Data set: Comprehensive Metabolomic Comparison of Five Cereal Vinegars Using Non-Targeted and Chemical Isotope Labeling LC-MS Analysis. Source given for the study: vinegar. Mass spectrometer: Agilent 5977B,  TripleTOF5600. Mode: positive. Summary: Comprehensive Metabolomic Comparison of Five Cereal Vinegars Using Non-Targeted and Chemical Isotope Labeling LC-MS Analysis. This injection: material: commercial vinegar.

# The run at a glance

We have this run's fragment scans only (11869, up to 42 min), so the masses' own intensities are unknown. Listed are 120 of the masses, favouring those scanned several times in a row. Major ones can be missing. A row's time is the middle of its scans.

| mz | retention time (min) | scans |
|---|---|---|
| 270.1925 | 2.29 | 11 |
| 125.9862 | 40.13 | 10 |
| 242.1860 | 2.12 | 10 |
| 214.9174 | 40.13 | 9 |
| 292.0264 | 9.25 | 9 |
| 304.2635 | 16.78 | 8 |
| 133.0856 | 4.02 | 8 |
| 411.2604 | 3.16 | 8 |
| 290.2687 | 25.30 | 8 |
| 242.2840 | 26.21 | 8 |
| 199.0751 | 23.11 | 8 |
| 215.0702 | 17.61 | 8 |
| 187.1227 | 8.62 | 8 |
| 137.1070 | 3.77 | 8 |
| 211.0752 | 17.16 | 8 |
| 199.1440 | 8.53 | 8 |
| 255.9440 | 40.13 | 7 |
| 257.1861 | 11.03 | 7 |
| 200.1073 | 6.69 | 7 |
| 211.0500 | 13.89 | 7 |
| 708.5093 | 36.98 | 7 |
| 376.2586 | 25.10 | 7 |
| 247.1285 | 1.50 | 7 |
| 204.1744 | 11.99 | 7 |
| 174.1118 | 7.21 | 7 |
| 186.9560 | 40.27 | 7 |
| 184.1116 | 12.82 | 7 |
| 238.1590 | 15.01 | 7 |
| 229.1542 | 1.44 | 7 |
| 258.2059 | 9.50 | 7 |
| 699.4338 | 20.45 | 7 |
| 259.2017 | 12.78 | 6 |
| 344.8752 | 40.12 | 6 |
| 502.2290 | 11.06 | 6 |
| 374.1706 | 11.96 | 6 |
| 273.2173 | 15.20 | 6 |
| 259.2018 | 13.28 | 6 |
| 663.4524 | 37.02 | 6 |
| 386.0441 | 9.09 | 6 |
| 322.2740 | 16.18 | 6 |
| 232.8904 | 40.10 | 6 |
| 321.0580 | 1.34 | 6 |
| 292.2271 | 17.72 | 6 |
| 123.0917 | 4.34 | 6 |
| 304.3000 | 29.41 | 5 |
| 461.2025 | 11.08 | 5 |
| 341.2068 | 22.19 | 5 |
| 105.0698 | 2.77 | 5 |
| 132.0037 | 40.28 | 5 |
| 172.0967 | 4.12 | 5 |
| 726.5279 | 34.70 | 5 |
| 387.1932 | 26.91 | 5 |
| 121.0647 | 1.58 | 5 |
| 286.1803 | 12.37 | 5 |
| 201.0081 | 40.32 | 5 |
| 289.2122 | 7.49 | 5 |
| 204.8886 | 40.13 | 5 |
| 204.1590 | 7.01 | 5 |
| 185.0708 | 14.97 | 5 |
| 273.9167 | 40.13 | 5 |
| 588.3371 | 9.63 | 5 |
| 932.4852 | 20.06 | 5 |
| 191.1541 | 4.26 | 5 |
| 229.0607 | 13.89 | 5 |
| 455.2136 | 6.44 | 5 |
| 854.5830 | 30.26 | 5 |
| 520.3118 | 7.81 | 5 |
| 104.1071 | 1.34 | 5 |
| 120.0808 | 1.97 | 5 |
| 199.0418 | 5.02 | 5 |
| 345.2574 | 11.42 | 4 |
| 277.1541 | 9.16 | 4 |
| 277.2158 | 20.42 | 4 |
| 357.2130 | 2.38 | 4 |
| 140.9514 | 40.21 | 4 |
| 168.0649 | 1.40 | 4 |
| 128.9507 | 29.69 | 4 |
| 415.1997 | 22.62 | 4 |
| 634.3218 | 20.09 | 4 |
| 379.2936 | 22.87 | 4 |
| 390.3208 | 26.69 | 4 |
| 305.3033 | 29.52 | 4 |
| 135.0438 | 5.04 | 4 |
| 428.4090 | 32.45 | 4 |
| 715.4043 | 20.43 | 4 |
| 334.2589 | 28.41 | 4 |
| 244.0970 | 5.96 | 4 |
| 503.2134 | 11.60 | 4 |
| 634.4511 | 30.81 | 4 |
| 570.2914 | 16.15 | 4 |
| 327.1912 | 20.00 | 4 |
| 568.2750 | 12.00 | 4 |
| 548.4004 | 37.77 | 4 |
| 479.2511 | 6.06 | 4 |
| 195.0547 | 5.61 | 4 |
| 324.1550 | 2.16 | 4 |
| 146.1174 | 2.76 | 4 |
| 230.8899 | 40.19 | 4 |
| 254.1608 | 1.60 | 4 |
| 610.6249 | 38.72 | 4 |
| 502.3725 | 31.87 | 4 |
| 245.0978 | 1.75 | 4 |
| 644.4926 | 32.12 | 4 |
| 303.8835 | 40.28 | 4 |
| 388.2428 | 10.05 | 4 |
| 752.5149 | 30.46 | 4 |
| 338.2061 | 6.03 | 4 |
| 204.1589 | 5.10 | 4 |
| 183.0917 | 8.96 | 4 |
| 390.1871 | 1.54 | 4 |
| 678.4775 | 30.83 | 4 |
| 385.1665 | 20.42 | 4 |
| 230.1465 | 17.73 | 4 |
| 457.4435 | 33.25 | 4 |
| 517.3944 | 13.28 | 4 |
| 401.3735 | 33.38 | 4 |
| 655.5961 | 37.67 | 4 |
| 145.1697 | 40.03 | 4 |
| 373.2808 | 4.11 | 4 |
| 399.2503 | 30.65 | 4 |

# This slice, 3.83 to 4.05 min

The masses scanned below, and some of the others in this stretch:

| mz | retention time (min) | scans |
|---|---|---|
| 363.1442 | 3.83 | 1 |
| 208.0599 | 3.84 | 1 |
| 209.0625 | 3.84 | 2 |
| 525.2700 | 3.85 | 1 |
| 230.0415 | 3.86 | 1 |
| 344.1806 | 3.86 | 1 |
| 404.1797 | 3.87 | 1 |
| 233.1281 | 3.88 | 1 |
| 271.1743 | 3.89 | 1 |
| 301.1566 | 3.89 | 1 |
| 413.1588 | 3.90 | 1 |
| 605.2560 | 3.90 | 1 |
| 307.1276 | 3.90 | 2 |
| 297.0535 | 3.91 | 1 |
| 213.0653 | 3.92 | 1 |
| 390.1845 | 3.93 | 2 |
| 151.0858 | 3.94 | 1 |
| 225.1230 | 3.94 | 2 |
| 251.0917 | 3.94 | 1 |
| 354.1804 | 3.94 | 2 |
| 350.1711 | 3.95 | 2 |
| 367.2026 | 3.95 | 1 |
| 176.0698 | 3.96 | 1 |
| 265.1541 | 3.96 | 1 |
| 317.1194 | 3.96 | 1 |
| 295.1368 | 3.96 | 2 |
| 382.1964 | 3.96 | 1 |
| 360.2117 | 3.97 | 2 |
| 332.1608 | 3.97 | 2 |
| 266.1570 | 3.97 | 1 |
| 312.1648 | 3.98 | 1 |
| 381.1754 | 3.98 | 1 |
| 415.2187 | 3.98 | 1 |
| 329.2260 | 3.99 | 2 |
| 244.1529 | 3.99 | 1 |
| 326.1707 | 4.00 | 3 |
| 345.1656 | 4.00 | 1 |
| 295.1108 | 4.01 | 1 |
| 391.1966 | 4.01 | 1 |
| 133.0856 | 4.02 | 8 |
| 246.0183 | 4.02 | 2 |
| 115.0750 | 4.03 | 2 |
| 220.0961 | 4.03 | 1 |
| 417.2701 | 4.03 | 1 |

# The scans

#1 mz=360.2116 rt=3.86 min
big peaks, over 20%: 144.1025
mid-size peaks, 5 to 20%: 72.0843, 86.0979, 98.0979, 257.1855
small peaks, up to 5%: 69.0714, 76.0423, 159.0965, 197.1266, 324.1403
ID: Tentative composition C16H30N3O6+. This spectrum alone may not be enough to confirm it.
Assigned peaks: 144.1025 = C7H14NO2+; 257.1855 = C13H25N2O3+
Candidates for C16H29N3O6 [M+H]+, with the chance of each: 0.06 Glu-Ile-Val, CCC(C)C(NC(=O)C(N)CCC(=O)O)C(=O)NC(C(=O)O)C(C)C; 0.04 Glu-Leu-Val, CC(C)CC(NC(=O)C(N)CCC(=O)O)C(=O)NC(C(=O)O)C(C)C; 0.90 other

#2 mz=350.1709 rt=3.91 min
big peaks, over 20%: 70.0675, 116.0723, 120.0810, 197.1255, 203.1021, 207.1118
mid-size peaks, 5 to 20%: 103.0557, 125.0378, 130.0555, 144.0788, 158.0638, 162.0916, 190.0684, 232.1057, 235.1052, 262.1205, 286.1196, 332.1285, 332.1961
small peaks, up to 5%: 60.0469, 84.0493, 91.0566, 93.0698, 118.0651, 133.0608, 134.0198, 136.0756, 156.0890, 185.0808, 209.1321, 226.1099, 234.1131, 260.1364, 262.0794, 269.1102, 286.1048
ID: C17H24N3O5+; most likely C17H23N3O5 as [M+H]+. No structure assigned.
Assigned peaks: 93.0698 = C7H9+; 120.0810 = C8H10N+; 133.0608 = C4H9N2O3+; 162.0916 = C10H12NO+; 185.0808 = C9H13O4+; 203.1021 = C8H15N2O4+; 207.1118 = C11H15N2O2+; 286.1196 = C15H16N3O3+
Candidates for C17H23N3O5 [M+H]+, with the chance of each: 0.26 Phe-Ser-Pro, NC(Cc1ccccc1)C(=O)NC(CO)C(=O)N1CCCC1C(=O)O; 0.23 Ser-Phe-Pro, NC(CO)C(=O)NC(Cc1ccccc1)C(=O)N1CCCC1C(=O)O; 0.51 other

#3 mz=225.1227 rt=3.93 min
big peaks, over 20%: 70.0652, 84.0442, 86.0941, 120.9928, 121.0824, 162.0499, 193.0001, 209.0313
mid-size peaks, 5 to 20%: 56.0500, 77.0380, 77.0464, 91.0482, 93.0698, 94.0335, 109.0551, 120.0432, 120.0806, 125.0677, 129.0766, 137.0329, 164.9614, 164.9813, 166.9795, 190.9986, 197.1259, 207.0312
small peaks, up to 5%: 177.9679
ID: Tentative composition C11H17N2O3+. This spectrum alone may not be enough to confirm it. Some main peaks are unassigned, so the spectrum may be mixed.

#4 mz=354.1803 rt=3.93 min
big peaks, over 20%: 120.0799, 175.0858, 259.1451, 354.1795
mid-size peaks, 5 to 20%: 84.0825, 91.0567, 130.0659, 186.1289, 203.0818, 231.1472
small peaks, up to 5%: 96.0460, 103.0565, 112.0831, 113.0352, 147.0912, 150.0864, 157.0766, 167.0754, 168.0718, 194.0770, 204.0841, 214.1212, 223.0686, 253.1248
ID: C20H24N3O3+; most likely C20H23N3O3 as [M+H]+. No structure assigned.
Assigned peaks: 120.0799 = C8H10N+; 130.0659 = C9H8N+; 147.0912 = C9H11N2+; 150.0864 = C4H12N3O3+; 175.0858 = C10H11N2O+; 186.1289 = C13H16N+; 203.0818 = C11H11N2O2+; 214.1212 = C14H16NO+; 259.1451 = C15H19N2O2+; 354.1795 = precursor

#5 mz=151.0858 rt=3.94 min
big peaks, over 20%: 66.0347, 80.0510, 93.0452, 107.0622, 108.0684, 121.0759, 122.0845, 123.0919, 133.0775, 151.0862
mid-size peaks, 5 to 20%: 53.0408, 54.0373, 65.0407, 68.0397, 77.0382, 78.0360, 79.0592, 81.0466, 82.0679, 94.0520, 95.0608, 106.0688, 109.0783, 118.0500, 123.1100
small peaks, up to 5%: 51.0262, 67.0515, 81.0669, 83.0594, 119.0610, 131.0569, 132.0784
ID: Tentative composition C8H11N2O+. This spectrum alone may not be enough to confirm it.
Assigned peaks: 66.0347 = C4H4N+; 77.0382 = C6H5+; 93.0452 = C5H5N2+; 95.0608 = C5H7N2+; 121.0759 = C7H9N2+; 123.0919 = C7H11N2+; 151.0862 = precursor
Candidates, with the chance of each: 0.06 Cc1nccnc1C=CCO as [M+H]+ (in silico); 0.04 2-[5-(2-hydroxyethyl)pyrazin-2-yl]ethanol, OCCc1cnc(CCO)cn1 as [M+H-H2O]+; 0.90 other

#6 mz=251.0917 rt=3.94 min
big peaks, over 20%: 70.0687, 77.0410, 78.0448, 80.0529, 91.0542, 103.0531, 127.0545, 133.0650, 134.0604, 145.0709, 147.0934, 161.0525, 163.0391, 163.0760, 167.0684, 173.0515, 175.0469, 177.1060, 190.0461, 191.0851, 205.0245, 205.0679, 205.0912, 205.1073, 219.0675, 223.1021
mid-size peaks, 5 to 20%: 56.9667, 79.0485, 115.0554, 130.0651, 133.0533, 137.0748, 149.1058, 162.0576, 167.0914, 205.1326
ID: Neutral losses: CH4O to 219.0675. By mass alone: 130.0651 C9H8N+, 127.0545 C10H7+, 115.0554 C9H7+, 91.0542 C7H7+.

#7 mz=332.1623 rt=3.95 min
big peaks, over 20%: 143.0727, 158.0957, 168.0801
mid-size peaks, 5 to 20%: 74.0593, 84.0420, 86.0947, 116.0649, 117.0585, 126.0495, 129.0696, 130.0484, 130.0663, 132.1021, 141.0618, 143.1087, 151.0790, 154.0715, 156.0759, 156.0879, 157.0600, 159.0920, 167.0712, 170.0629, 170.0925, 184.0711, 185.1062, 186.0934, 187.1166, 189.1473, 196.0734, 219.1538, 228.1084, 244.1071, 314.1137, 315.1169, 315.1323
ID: Tentative formulas, best first: C14H26N3O4S+, score 0.21. By mass alone: 130.0663 C9H8N+, 129.0696 C10H9+, 74.0593 C3H8NO+.

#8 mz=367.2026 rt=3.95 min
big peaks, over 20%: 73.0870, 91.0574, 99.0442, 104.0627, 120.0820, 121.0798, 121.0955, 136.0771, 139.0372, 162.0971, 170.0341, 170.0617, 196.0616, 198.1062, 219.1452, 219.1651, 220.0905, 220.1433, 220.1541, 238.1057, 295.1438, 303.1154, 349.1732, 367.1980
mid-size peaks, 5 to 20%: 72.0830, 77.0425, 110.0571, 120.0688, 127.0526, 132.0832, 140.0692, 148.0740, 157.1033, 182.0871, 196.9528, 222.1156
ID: Tentative composition C18H28N3O5+. What was isolated is the M+1 isotope of that ion.

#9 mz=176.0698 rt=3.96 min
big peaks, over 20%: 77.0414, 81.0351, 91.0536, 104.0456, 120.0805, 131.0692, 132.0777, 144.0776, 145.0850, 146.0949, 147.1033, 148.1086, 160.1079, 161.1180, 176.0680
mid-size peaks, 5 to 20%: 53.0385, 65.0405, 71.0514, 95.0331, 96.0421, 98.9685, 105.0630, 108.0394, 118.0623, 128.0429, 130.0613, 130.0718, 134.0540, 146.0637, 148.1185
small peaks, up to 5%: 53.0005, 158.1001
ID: By mass alone: 120.0805 C8H10N+, 53.0385 C4H5+.

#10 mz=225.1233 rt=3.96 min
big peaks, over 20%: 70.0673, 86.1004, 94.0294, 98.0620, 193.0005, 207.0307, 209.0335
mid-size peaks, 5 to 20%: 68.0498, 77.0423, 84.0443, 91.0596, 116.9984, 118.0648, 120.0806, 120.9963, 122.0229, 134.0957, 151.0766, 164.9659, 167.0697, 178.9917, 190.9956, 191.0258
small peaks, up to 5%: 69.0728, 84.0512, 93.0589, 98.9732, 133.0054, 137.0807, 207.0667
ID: Tentative composition C11H17N2O3+. This spectrum alone may not be enough to confirm it. Some main peaks are unassigned, so the spectrum may be mixed.

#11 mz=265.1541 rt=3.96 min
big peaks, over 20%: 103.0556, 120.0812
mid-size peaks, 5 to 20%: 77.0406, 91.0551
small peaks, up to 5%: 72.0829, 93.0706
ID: Likely Phenylalanylvaline, CC(C)C(NC(=O)C(N)Cc1ccccc1)C(=O)O or a close isomer (C14H20N2O3, [M+H]+). Class: Carboxylic acids and derivatives.
Assigned peaks: 91.0551 = C7H7+; 93.0706 = C7H9+; 120.0812 = C8H10N+

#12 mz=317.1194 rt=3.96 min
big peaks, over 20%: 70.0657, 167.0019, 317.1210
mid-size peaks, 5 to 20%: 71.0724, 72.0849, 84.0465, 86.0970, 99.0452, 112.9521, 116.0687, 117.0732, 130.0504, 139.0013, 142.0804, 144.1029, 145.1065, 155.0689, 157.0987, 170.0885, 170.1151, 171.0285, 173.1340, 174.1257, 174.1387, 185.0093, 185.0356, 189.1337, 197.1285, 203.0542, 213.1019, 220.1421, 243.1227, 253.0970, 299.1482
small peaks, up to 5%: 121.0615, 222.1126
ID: Neutral losses: C6H10O5 to 155.0689. By mass alone: 144.1029 C7H14NO2+, 130.0504 C5H8NO3+, 99.0452 C5H7O2+, 86.0970 C5H12N+, 70.0657 C4H8N+.

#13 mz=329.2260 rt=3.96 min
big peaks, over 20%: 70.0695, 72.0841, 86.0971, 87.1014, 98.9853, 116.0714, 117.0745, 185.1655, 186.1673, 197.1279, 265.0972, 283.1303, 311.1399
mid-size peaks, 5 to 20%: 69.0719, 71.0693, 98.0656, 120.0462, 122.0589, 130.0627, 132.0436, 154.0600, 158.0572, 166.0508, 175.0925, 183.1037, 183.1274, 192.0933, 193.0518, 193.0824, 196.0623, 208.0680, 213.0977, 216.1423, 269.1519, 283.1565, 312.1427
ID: Composition C16H30N3O4+; not identified further. What was isolated is the M+1 isotope of that ion.

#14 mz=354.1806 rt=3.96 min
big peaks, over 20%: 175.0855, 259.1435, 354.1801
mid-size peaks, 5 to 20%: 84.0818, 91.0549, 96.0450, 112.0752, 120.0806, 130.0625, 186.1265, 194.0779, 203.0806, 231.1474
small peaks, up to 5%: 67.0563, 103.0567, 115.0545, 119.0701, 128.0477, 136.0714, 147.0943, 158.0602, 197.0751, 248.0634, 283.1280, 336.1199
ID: C20H24N3O3+; most likely C20H23N3O3 as [M+H]+. No structure assigned.
Assigned peaks: 84.0818 = C5H10N+; 91.0549 = C7H7+; 96.0450 = C5H6NO+; 112.0752 = C6H10NO+; 120.0806 = C8H10N+; 136.0714 = C3H10N3O3+; 175.0855 = C10H11N2O+; 186.1265 = C13H16N+; 203.0806 = C11H11N2O2+; 259.1435 = C15H19N2O2+; 354.1801 = precursor

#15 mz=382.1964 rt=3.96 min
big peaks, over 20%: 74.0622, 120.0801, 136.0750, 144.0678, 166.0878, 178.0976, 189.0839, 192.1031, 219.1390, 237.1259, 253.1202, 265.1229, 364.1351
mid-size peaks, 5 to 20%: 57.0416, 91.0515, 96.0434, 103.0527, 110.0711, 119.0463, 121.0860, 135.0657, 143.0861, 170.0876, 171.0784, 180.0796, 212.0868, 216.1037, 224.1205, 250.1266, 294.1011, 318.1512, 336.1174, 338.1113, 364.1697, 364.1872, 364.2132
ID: Tentative formulas, best first: C18H28N3O6+, score 0.31. Neutral losses: H2O to 364.1872. By mass alone: 143.0861 C11H11+.

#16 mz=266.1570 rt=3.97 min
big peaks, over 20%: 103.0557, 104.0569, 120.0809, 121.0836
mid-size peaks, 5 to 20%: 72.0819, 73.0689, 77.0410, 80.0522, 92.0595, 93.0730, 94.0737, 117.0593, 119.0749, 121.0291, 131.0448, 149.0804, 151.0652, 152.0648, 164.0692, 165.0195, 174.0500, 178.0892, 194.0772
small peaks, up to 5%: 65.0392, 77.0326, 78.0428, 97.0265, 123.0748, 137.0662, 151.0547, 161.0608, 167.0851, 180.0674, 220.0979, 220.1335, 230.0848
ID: Composition C14H21N2O3+; not identified further. What was isolated is the M+1 isotope of that ion.

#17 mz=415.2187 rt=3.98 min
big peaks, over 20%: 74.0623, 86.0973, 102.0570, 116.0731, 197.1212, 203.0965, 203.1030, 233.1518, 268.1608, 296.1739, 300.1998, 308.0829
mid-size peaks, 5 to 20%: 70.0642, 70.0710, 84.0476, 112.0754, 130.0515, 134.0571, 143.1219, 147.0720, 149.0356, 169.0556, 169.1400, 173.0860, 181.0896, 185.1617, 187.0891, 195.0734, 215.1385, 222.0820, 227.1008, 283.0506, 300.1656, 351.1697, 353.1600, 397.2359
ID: By mass alone: 86.0973 C5H12N+, 70.0642 C4H8N+.

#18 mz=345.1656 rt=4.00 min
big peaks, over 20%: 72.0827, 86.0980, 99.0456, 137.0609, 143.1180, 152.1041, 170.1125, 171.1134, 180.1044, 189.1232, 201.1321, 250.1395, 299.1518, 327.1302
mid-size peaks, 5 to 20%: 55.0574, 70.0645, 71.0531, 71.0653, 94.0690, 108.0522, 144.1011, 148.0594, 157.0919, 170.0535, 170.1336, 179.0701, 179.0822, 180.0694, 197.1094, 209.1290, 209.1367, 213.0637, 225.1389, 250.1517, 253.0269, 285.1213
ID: By mass alone: 137.0609 C8H9O2+, 70.0645 C4H8N+.

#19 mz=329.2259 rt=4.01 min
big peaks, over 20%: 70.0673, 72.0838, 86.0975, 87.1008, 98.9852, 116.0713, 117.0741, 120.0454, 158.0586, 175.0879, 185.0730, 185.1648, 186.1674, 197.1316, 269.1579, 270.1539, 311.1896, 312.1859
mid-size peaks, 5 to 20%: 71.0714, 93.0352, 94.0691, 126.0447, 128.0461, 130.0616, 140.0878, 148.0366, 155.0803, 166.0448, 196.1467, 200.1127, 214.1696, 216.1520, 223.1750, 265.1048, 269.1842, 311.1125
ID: Tentative composition C16H30N3O4+. What was isolated is the M+1 isotope of that ion.

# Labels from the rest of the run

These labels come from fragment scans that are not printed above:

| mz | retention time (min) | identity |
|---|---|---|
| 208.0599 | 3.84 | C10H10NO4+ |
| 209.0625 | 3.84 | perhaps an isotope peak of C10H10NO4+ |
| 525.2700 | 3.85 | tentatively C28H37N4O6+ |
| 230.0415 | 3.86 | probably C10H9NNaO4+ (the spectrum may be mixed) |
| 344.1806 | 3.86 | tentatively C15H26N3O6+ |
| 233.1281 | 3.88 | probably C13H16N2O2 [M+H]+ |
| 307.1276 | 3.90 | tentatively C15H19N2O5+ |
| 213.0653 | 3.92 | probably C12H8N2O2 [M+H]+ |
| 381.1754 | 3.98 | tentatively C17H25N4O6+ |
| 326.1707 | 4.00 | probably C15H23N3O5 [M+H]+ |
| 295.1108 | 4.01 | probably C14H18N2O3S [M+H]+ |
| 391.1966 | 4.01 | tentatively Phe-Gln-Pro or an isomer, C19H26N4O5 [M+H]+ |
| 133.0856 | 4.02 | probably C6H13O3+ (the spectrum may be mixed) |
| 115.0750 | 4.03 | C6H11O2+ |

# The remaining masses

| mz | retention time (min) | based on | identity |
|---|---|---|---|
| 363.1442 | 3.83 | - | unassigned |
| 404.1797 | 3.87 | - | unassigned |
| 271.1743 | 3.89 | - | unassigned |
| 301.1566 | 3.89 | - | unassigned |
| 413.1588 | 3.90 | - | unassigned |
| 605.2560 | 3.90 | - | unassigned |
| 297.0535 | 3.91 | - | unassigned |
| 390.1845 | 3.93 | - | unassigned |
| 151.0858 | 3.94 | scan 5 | tentatively C8H11N2O+ |
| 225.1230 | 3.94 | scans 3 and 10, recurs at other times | tentatively C11H17N2O3+ (the spectrum may be mixed) (perhaps background, or a peak's tail) |
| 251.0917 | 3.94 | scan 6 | unassigned |
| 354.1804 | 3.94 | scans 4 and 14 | probably C20H23N3O3 [M+H]+ |
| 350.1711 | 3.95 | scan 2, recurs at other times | probably C17H23N3O5 [M+H]+ (perhaps background, or a peak's tail) |
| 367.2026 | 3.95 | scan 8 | perhaps an isotope peak of C18H28N3O5+ |
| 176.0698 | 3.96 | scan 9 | unassigned |
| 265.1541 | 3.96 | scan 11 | likely Phenylalanylvaline or an isomer, C14H20N2O3 [M+H]+ |
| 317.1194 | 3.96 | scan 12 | unassigned |
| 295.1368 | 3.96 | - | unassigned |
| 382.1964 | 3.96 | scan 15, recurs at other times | unassigned (perhaps background, or a peak's tail) |
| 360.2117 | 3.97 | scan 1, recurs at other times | tentatively C16H30N3O6+ (perhaps background, or a peak's tail) |
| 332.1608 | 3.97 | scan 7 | unassigned |
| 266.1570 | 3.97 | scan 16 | perhaps an isotope peak of C14H21N2O3+ |
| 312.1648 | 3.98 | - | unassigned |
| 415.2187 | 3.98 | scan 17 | unassigned |
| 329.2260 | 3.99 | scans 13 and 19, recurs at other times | perhaps an isotope peak of C16H30N3O4+ (perhaps background, or a peak's tail) |
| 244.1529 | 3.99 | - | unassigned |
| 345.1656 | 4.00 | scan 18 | unassigned |
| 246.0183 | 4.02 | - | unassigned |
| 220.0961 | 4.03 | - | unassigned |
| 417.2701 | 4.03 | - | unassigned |